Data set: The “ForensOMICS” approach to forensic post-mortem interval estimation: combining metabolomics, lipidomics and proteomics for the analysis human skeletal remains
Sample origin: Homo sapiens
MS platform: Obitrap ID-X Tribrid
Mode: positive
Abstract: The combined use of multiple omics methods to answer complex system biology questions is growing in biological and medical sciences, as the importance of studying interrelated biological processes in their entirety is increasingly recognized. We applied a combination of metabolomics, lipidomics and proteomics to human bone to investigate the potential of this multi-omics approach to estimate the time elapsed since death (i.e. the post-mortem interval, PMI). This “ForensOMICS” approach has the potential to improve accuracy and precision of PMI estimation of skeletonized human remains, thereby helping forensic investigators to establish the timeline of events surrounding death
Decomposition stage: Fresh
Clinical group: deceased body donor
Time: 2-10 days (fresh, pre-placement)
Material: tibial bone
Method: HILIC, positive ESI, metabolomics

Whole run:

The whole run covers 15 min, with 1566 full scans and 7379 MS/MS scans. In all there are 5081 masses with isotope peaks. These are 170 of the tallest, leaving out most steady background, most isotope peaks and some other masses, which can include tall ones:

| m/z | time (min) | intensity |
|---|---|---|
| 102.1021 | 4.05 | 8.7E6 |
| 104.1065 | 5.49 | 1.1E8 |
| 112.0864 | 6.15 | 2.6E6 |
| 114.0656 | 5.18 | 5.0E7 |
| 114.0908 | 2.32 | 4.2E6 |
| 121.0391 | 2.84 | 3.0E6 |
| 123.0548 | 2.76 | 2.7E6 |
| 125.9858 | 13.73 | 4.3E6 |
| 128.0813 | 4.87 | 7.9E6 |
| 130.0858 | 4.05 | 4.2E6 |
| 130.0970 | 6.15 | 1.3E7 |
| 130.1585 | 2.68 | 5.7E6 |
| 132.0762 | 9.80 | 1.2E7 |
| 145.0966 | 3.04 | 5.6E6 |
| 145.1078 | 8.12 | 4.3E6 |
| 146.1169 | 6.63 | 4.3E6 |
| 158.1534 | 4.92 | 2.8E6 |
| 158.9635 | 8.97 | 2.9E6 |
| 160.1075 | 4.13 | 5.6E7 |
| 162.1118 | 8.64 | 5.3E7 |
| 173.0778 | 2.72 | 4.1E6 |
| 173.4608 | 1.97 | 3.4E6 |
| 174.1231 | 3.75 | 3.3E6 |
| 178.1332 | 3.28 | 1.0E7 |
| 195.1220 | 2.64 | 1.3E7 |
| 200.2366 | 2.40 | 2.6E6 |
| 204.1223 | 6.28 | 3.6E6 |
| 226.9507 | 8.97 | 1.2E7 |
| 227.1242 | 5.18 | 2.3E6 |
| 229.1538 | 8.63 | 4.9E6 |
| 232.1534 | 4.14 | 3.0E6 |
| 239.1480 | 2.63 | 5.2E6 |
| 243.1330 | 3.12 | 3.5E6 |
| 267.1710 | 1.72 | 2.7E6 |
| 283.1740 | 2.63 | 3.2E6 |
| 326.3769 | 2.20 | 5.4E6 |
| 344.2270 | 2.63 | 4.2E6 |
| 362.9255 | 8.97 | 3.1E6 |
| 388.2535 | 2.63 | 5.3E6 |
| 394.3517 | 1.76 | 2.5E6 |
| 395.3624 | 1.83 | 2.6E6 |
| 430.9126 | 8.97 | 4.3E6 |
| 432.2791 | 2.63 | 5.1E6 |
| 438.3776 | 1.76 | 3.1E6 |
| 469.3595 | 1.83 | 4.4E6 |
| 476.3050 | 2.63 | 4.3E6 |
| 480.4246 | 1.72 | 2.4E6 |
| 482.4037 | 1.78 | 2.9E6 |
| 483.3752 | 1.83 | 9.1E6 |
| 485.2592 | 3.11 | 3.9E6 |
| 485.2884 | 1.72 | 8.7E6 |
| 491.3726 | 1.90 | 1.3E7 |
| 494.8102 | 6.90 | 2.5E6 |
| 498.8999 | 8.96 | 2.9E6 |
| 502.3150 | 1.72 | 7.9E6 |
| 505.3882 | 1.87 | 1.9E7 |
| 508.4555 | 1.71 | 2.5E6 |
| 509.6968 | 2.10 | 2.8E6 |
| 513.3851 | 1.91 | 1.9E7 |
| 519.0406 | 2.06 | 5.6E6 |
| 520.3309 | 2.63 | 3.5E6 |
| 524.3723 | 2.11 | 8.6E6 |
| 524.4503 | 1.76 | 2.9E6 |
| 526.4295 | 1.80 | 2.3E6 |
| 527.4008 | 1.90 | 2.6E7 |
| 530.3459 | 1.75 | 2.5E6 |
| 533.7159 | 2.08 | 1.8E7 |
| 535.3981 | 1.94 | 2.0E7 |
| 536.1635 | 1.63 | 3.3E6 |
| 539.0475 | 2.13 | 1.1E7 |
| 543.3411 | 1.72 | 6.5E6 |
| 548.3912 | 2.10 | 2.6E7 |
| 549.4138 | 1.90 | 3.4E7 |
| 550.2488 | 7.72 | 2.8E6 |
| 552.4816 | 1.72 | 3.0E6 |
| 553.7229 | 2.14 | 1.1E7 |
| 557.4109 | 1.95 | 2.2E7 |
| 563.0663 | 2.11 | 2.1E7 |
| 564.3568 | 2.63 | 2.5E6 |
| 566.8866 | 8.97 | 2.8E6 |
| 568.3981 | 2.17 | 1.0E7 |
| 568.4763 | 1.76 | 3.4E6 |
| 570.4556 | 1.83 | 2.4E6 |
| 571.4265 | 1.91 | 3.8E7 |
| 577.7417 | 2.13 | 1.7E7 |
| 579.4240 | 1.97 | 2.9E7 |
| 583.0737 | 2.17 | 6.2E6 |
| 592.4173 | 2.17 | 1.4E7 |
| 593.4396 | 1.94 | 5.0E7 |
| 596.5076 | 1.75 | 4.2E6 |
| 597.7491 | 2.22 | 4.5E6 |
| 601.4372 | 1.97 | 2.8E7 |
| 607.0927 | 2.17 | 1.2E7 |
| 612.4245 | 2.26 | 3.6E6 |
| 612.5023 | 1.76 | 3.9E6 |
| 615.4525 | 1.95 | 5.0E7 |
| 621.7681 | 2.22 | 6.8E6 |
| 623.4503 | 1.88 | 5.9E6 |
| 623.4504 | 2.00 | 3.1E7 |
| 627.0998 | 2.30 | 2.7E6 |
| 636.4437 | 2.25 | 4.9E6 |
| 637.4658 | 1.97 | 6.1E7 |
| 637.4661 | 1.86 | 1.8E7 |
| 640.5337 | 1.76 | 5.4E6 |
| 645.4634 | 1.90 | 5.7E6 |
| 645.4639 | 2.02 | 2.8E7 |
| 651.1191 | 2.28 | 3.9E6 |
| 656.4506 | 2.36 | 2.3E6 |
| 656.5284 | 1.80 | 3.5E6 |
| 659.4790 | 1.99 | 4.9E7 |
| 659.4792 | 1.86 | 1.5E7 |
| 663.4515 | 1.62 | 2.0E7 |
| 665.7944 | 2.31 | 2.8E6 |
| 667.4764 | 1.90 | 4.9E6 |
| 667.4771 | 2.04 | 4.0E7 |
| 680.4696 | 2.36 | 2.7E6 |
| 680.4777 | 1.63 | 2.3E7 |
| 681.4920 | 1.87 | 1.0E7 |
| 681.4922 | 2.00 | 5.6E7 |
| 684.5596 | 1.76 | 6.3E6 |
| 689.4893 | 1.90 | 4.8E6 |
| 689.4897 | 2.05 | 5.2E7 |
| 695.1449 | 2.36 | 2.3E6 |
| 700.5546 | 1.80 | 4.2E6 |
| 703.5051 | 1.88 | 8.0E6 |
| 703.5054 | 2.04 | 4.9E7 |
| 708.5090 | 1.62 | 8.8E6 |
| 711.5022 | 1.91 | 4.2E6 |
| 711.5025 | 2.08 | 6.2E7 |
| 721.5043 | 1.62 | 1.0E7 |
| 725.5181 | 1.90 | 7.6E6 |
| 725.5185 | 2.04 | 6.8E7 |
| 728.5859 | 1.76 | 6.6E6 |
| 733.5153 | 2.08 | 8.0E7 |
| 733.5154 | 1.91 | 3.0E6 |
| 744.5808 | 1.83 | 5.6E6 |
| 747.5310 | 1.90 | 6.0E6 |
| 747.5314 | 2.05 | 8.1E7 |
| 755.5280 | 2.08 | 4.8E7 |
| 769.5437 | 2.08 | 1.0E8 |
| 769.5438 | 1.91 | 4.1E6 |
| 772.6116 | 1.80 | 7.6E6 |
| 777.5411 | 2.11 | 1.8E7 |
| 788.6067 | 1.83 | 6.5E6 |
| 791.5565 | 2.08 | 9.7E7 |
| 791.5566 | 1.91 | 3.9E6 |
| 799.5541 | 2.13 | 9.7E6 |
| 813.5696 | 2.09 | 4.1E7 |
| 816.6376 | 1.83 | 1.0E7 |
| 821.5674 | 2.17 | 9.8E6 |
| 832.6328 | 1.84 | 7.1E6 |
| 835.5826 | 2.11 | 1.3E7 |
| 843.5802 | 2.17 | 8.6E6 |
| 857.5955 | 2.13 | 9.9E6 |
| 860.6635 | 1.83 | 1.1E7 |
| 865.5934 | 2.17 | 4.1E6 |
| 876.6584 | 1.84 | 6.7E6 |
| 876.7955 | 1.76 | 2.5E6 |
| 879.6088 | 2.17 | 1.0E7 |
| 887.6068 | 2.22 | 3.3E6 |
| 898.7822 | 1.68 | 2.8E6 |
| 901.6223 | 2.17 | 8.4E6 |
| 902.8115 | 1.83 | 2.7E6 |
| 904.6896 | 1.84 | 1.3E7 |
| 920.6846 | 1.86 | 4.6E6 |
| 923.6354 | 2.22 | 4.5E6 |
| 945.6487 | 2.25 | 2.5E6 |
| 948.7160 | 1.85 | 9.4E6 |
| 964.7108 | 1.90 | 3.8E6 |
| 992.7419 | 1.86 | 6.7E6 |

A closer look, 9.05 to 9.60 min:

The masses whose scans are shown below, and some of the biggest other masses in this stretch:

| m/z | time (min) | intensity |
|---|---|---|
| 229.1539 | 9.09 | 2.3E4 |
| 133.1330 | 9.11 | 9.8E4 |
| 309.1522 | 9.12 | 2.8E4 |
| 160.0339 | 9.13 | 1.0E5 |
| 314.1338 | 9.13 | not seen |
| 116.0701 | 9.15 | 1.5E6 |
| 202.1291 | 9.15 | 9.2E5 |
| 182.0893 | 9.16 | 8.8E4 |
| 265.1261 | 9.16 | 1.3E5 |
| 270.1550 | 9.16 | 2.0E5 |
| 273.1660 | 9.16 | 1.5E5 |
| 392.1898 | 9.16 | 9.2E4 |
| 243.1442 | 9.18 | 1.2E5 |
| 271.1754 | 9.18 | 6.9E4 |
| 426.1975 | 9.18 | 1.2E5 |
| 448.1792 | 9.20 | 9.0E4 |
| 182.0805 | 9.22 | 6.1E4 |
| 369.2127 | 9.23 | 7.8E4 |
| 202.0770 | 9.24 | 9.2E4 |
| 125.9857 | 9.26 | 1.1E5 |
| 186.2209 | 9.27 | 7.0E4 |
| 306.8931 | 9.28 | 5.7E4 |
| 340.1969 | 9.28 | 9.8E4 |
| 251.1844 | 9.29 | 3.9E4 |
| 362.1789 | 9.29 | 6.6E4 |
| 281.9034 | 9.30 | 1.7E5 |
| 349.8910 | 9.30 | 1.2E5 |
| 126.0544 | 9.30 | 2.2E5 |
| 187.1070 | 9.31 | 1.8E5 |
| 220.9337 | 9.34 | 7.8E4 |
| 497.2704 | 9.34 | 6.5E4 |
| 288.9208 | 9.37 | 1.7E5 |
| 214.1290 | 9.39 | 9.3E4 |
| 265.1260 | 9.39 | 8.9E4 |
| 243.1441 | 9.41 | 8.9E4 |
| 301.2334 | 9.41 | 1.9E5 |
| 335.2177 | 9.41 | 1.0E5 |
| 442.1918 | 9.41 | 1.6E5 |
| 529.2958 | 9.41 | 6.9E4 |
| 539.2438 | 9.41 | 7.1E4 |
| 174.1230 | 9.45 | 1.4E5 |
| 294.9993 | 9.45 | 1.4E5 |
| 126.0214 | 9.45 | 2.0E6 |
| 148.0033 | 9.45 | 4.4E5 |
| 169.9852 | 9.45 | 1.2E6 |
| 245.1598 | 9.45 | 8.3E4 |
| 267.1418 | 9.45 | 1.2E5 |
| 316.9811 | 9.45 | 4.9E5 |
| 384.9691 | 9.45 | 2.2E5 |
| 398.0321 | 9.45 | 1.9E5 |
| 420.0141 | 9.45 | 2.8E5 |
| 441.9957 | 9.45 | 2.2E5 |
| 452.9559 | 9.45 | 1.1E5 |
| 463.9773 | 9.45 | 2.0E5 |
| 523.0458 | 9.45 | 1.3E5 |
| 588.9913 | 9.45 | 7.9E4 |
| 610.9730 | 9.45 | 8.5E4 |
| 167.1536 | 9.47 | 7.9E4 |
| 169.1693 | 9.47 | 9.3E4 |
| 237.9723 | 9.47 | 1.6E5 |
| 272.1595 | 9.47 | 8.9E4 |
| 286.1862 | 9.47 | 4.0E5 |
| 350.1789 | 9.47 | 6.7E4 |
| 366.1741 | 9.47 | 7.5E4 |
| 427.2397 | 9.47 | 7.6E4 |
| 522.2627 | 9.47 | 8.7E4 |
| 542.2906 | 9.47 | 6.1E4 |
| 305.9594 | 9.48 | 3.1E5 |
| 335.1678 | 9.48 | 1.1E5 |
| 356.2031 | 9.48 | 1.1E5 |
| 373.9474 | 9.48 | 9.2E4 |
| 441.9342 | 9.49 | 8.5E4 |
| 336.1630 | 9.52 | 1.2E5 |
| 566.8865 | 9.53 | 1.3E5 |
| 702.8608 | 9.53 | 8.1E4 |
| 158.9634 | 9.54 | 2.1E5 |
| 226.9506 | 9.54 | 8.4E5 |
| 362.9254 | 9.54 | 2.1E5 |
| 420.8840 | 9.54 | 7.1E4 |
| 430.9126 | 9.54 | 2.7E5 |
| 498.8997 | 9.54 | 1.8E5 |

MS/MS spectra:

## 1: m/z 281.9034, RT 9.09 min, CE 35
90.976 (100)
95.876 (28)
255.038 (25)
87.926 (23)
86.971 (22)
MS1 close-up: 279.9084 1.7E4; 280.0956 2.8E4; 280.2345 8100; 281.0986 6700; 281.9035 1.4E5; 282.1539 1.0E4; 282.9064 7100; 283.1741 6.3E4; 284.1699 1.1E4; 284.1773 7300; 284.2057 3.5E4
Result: Reads as inorganic or metal-containing ion. (p = 0.65)

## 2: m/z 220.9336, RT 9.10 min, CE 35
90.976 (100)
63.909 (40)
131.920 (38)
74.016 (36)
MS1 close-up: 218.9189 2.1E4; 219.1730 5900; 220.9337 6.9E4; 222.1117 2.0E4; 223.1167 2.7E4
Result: Reads as inorganic or metal-containing ion. (p = 0.65)

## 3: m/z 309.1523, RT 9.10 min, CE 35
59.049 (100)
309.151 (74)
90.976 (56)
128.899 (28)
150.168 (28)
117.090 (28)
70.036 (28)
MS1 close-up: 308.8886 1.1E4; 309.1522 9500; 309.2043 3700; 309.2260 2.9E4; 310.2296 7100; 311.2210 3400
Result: C12H22N4NaO4+; most likely C12H22N4O4 as [M+Na]+. No structure assigned. A better scan would help confirm this. (p = 0.79) The spectrum may be mixed.

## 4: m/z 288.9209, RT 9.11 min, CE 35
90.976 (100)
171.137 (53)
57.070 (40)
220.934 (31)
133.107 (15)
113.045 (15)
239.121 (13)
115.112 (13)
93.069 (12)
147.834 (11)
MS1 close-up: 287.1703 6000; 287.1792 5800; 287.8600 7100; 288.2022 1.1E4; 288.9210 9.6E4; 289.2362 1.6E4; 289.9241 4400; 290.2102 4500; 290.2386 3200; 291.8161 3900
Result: Unknown.

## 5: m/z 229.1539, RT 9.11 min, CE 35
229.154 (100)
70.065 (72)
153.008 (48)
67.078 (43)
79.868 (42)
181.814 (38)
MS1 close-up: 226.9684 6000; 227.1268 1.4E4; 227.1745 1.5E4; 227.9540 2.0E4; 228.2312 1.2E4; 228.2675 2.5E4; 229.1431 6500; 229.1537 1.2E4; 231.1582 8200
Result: Ion formula probably C11H21N2O3+. A better scan would help confirm this.

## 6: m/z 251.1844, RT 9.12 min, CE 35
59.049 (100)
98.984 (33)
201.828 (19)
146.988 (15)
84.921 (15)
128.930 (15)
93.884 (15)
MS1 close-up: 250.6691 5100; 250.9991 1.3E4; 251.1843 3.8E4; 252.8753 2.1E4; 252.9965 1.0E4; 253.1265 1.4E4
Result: Ion formula probably C12H27O5+. A better scan would help confirm this. Much of the strong signal is not assigned to this ion.

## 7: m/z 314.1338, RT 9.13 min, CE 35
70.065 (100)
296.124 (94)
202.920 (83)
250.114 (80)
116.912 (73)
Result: Precursor loses H2O to 296.124. Ion formula probably C13H20N3O6+. A better scan would help confirm this.

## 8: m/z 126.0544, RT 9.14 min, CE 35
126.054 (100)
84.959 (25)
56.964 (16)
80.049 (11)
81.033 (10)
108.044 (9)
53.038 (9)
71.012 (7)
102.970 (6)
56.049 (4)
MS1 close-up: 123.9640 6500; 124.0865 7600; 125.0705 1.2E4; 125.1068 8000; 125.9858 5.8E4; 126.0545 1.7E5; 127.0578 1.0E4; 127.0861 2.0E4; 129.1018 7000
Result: Precursor loses H2O to 108.044, CH3NO to 81.033, CH2O2 to 80.049. Assigned ions: 81.033 C5H5O+, 80.049 C5H6N+. Ion formula C6H8NO2+; adduct and structure open. May be an in-source fragment. (p = 0.98)

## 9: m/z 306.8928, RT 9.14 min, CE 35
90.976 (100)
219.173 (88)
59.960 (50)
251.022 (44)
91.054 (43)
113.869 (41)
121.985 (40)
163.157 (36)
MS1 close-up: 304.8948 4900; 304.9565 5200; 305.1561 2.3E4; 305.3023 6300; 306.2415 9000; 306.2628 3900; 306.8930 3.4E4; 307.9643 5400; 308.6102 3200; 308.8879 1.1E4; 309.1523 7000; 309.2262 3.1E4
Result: Reads as inorganic or metal-containing ion. A better scan would help confirm this. (p = 0.78)

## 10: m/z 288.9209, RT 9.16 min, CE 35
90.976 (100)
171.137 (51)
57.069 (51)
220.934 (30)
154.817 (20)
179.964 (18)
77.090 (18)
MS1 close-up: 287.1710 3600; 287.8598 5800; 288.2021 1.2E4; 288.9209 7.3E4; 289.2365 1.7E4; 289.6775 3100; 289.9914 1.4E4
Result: Unknown.

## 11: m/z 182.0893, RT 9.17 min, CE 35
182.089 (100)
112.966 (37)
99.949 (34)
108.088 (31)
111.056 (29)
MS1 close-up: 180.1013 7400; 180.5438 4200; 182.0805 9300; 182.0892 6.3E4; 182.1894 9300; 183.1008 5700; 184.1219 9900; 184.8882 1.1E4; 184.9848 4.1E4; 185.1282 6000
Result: Ion formula C6H13N3NaO2+; adduct and structure open. This ion alone may not settle the call.

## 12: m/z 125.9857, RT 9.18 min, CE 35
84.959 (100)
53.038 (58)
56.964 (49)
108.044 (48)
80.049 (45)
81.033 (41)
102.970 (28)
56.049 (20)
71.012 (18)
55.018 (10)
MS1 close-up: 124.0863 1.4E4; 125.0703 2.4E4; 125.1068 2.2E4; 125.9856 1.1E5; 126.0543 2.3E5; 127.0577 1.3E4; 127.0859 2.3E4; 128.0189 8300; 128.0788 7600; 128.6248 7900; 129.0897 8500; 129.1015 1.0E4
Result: No confident match or formula. The spectrum may be mixed.

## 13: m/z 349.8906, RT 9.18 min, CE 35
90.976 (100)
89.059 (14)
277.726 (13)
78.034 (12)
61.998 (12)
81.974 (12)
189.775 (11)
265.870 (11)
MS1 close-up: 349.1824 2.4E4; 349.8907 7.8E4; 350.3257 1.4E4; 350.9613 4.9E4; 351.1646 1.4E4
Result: Reads as inorganic or metal-containing ion. (p = 0.65)

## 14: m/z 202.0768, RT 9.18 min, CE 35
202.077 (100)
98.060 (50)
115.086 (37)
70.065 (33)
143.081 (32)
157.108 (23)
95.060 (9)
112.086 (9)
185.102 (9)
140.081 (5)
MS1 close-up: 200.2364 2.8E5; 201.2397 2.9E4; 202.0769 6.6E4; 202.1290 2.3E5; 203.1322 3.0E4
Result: No annotation. The spectrum may be mixed.

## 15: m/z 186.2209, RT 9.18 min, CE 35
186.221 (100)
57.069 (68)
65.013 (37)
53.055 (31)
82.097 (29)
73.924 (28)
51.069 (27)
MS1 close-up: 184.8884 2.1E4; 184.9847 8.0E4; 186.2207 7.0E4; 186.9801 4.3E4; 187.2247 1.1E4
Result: Ion formula C12H28N+; adduct and structure open.

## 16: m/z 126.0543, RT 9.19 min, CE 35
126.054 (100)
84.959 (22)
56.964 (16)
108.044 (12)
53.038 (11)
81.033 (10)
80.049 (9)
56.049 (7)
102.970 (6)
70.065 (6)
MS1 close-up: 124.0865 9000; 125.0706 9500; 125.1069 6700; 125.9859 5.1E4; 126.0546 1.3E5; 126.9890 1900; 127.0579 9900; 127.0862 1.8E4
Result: Precursor loses H2O to 108.044, CH3NO to 81.033, CH2O2 to 80.049. Fragments: 108.044 C6H6NO+, 81.033 C5H5O+, 53.038 C4H5+. Ion formula C6H8NO2+; adduct and structure open. May be an in-source fragment. (p = 0.98)

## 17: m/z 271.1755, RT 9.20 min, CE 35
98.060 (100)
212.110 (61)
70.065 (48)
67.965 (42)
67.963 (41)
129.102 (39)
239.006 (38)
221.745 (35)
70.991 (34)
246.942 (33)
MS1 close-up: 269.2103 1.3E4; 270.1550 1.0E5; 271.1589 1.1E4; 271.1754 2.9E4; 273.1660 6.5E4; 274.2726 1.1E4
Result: Ion formula probably C12H23N4O3+. A better scan would help confirm this. Much of the strong signal is not assigned to this ion.

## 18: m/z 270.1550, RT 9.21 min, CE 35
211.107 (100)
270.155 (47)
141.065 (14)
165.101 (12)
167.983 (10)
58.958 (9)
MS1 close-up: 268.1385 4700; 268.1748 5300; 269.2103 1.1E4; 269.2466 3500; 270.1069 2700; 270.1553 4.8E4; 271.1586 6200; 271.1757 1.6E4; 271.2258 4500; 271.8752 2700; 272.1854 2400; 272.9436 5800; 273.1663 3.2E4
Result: C11H20N5O3+; most likely C11H19N5O3 as [M+H]+. No structure assigned. A better scan would help confirm this. (p = 0.90).
Structure candidates for C11H19N5O3 [M+H]+, most likely first: N=C(N)NCCCC1NC(=O)C2CC(O)CN2C1=O (in silico) (13%); NC(N)=NCCCC1NC2CCC(C(=O)O)N2C1=O (in silico) (3%); not listed (84%)

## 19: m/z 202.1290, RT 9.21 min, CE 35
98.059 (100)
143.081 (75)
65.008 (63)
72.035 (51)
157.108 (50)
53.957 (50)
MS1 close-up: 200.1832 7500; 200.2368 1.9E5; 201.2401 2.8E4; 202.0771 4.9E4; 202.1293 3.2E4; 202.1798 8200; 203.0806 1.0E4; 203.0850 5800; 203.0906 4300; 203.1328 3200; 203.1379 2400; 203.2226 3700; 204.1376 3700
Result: Precursor loses CH3NO to 157.108. C7H16N5O2+; most likely C7H15N5O2 as [M+H]+. No structure assigned. A better scan would help confirm this. (p = 0.92) The spectrum may be mixed.
Structure candidates for C7H15N5O2 [M+H]+, most likely first: NC(N)=NCCCC(N)C(=O)NC=O (in silico) (7%); 5-(diaminomethylideneamino)-2-formamidopentanamide, NC(=O)C(CCCN=C(N)N)NC=O (in silico) (6%); 2-(diaminomethylideneamino)-5-formamidopentanamide, NC(=O)C(CCCNC=O)N=C(N)N (3%); not listed (84%)

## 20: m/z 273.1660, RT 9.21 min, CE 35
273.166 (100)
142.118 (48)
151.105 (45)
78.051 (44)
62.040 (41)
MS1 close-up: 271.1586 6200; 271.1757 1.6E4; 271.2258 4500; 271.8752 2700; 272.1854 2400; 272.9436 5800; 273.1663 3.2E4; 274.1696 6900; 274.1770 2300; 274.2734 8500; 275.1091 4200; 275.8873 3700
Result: Ion formula C10H21N6O3+; adduct and structure open. A better scan would help confirm this.

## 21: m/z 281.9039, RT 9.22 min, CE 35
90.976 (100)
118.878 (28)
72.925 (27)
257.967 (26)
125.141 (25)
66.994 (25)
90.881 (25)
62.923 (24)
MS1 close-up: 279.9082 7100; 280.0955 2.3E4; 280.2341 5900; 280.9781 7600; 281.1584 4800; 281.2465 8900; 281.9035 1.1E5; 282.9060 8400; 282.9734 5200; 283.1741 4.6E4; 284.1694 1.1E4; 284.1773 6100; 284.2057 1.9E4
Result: Reads as inorganic or metal-containing ion. (p = 0.65)

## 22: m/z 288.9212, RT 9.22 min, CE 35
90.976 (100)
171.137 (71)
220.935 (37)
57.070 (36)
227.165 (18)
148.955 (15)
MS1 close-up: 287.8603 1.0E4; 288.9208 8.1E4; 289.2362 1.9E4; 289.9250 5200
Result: No confident match or formula.

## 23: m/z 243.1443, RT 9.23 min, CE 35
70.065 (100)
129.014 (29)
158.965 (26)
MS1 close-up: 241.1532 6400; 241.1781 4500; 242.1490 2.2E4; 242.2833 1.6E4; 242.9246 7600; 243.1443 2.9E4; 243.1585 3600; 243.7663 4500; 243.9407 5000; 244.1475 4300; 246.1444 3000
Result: C10H19N4O3+; most likely C10H18N4O3 as [M+H]+. No structure assigned. A better scan would help confirm this. (p = 0.93).
Structure candidates for C10H18N4O3 [M+H]+, most likely first: CC(NC(=O)C1CCCN1)C(=O)NCC(N)=O (in silico) (21%); not listed (79%)

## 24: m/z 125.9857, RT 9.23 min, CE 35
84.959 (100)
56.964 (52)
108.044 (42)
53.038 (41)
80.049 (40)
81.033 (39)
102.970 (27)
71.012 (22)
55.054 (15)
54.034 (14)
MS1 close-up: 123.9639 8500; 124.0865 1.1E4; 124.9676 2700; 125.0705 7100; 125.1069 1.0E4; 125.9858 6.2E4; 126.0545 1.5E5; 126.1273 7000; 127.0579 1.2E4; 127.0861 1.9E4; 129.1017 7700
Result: Unknown. The spectrum may be mixed.

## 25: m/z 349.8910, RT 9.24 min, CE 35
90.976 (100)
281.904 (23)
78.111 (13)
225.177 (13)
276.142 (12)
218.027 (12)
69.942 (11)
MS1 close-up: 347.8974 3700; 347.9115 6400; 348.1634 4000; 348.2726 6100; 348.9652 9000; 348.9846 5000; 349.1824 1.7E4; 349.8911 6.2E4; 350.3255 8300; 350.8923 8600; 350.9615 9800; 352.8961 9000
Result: Reads as inorganic or metal-containing ion. A better scan would help confirm this. (p = 0.78)

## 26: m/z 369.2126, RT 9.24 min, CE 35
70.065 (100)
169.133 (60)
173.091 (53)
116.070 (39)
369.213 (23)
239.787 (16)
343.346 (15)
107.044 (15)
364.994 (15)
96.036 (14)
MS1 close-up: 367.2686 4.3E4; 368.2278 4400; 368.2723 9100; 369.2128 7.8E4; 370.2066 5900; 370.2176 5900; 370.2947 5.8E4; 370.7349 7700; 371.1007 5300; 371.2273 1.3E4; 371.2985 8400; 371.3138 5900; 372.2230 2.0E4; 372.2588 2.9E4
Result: Assigned product ions: 173.091 C7H13N2O3+, 169.133 C9H17N2O+, 116.070 C5H10NO2+, 107.044 C2H7N2O3+, 70.065 C4H8N+. [M+H]+ of C17H28N4O5; a weak lead is Pro-Val-Gly-Pro, CC(C)C(NC(=O)C1CCCN1)C(=O)NCC(=O)N1CCCC1C(=O)O or something close to it. (p = 0.69)

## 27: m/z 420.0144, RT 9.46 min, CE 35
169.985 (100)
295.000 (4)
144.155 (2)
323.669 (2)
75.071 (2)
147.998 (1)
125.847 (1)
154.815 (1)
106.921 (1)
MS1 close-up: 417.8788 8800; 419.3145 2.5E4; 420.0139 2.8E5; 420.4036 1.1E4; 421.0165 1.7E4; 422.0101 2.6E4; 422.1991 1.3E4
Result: Reads as inorganic or metal-containing ion. (p = 0.65)

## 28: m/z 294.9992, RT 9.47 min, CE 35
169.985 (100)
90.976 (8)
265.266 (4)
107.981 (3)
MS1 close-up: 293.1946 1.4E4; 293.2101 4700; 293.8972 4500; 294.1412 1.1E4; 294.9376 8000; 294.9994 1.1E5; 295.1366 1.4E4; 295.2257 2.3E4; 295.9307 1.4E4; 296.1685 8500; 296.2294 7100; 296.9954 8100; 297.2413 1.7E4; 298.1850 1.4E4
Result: Reads as inorganic or metal-containing ion. (p = 0.65)

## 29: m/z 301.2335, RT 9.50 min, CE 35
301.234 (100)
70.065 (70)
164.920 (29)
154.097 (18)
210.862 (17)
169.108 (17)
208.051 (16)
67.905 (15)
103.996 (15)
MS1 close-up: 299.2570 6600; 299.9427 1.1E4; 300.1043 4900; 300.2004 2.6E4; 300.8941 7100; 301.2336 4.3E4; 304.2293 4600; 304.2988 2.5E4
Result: C13H29N6O2+; most likely C13H28N6O2 as [M+H]+. No structure assigned. A better scan would help confirm this. (p = 0.93).
Structure candidates for C13H28N6O2 [M+H]+, most likely first: CC(C)CCNC(=O)CNC(=O)C(N)CCCN=C(N)N (in silico) (8%); CCC(C)CNC(=O)CNC(=O)C(N)CCCN=C(N)N (in silico) (7%); not listed (85%)

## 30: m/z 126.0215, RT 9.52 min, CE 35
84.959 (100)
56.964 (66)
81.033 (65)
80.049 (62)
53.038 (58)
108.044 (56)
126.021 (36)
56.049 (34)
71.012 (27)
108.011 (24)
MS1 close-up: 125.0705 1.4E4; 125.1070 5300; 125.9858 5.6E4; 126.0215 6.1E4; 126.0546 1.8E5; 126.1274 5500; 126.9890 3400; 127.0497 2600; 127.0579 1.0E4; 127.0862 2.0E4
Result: Ion formula C2H8NO3S+; adduct and structure open. The spectrum may be mixed.

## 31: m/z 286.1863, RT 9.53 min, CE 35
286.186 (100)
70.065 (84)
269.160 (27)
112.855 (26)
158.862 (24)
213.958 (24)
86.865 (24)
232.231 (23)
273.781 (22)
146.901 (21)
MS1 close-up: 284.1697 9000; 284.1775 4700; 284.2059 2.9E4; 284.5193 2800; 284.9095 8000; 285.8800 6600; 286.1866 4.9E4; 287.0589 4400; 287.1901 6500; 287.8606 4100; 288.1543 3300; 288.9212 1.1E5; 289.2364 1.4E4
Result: Precursor loses NH3 to 269.160. Ion formula C12H24N5O3+; adduct and structure open. A better scan would help confirm this.

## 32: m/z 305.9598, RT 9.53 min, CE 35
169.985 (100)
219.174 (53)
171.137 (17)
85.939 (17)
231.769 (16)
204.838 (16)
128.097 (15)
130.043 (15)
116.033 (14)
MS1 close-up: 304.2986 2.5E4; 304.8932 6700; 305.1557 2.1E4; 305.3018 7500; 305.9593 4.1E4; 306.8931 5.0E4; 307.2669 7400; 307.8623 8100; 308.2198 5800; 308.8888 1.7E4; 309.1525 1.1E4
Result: No annotation.

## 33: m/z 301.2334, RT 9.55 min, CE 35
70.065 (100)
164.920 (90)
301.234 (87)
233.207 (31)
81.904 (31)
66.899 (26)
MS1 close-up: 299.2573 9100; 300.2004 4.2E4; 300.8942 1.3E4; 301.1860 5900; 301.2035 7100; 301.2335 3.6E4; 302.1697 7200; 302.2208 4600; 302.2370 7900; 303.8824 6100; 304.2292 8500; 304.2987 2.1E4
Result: Ion formula C13H29N6O2+; adduct and structure open. A better scan would help confirm this.

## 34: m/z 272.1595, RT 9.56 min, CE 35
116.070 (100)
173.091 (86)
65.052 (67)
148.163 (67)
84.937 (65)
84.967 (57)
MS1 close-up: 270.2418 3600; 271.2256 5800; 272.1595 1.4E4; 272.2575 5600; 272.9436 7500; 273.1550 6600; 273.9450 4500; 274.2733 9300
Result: Assigned ions: 173.091 C7H13N2O3+, 116.070 C5H10NO2+. Ion formula probably C12H22N3O4+. Much of the strong signal is not assigned to this ion.

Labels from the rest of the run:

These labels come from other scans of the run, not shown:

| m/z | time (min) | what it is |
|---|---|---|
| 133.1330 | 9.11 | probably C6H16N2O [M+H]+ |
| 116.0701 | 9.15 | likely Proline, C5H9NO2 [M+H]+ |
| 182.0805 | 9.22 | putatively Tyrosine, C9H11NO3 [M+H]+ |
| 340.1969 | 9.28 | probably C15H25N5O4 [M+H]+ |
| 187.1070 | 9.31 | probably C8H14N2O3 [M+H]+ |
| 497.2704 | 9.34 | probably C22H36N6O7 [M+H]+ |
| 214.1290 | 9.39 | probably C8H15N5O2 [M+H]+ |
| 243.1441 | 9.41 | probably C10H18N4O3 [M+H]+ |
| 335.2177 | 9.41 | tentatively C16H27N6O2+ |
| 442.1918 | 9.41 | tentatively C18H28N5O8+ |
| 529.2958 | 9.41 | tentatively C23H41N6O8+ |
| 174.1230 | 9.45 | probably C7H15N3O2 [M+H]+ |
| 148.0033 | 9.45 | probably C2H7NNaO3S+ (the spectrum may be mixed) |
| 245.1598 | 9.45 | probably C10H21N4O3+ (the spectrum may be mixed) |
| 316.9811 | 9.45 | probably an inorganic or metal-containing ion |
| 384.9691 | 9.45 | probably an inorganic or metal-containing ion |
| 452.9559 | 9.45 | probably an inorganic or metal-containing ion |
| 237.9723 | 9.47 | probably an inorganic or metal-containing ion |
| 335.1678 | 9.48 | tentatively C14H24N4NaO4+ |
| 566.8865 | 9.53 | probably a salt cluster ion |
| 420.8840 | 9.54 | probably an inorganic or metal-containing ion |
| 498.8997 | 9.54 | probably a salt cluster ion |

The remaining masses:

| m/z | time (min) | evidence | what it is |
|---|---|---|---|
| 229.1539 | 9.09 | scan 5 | tentatively C11H21N2O3+ |
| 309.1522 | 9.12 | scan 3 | probably C12H22N4O4 [M+Na]+ (the spectrum may be mixed) |
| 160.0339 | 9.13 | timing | probably [M+2Na-H]+ of the molecule that gives 116.0701 (likely Proline) |
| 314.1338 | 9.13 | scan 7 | tentatively C13H20N3O6+ (not in the survey scan, so doubtful) |
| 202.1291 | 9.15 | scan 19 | probably C7H15N5O2 [M+H]+ (the spectrum may be mixed) |
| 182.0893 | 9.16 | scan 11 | probably C6H13N3NaO2+ |
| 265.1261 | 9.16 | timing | probably [M+Na]+ of the molecule that gives 243.1442 (C10H18N4O3) |
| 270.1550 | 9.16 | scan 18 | probably C11H19N5O3 [M+H]+ |
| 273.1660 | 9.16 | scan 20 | probably C10H21N6O3+ |
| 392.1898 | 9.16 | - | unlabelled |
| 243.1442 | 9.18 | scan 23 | probably C10H18N4O3 [M+H]+ |
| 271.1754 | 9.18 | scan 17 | tentatively C12H23N4O3+ (the spectrum may be mixed) |
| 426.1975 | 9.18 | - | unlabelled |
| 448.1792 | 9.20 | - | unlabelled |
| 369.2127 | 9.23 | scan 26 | tentatively Pro-Val-Gly-Pro or an isomer, C17H28N4O5 [M+H]+ |
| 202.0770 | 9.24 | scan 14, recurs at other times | unlabelled (perhaps background, or a peak's tail) |
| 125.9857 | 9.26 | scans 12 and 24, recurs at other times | unlabelled (perhaps background, or a peak's tail) |
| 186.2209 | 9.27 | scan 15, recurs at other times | probably C12H28N+ (perhaps background, or a peak's tail) |
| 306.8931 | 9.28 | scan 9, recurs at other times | probably an inorganic or metal-containing ion (perhaps background, or a peak's tail) |
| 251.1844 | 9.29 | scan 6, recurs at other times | tentatively C12H27O5+ (the spectrum may be mixed) (perhaps background, or a peak's tail) |
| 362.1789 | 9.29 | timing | probably [M+Na]+ of the molecule that gives 340.1969 (C15H25N5O4) |
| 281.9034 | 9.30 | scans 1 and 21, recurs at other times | probably an inorganic or metal-containing ion (perhaps background, or a peak's tail) |
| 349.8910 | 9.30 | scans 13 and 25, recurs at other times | probably an inorganic or metal-containing ion (perhaps background, or a peak's tail) |
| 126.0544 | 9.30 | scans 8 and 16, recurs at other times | C6H8NO2+ (perhaps background, or a peak's tail) |
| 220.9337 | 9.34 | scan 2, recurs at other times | probably an inorganic or metal-containing ion (perhaps background, or a peak's tail) |
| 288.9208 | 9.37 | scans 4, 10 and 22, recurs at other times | unlabelled (perhaps background, or a peak's tail) |
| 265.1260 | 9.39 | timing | probably [M+Na]+ of the molecule that gives 243.1441 (C10H18N4O3) |
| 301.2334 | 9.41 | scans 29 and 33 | probably C13H28N6O2 [M+H]+ |
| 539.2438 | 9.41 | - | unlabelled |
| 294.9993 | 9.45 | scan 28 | probably an inorganic or metal-containing ion |
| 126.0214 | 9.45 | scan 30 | probably C2H8NO3S+ (the spectrum may be mixed) |
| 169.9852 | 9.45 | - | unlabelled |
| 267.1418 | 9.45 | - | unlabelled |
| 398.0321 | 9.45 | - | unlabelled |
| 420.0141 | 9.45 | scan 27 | probably an inorganic or metal-containing ion |
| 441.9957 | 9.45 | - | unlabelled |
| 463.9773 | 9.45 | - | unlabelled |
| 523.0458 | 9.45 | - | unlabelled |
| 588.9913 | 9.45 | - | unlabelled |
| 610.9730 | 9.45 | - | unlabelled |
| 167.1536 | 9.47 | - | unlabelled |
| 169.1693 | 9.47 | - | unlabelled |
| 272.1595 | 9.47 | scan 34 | tentatively C12H22N3O4+ (the spectrum may be mixed) |
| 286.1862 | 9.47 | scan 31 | probably C12H24N5O3+ |
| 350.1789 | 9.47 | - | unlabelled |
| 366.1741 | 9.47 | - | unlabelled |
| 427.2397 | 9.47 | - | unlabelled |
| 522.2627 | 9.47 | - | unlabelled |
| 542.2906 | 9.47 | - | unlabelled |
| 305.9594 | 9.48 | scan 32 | unlabelled |
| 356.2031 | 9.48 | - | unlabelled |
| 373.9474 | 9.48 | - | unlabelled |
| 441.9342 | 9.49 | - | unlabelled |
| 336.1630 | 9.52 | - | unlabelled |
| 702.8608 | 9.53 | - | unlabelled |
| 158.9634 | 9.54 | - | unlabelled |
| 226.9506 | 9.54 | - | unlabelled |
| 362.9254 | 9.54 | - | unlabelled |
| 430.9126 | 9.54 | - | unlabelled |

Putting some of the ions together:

- At 9.15 min, 2 masses probably come from one molecule, likely Proline (C5H9NO2): 116.0701 [M+H]+ and 160.0339 [M+2Na-H]+.
- At 9.18 min, 2 masses probably come from one molecule, C10H18N4O3: 243.1442 [M+H]+ and 265.1261 [M+Na]+.
- At 9.28 min, 2 masses probably come from one molecule, C15H25N5O4: 340.1969 [M+H]+ and 362.1789 [M+Na]+.
- At 9.41 min, 2 masses probably come from one molecule, C10H18N4O3: 243.1441 [M+H]+ and 265.1260 [M+Na]+.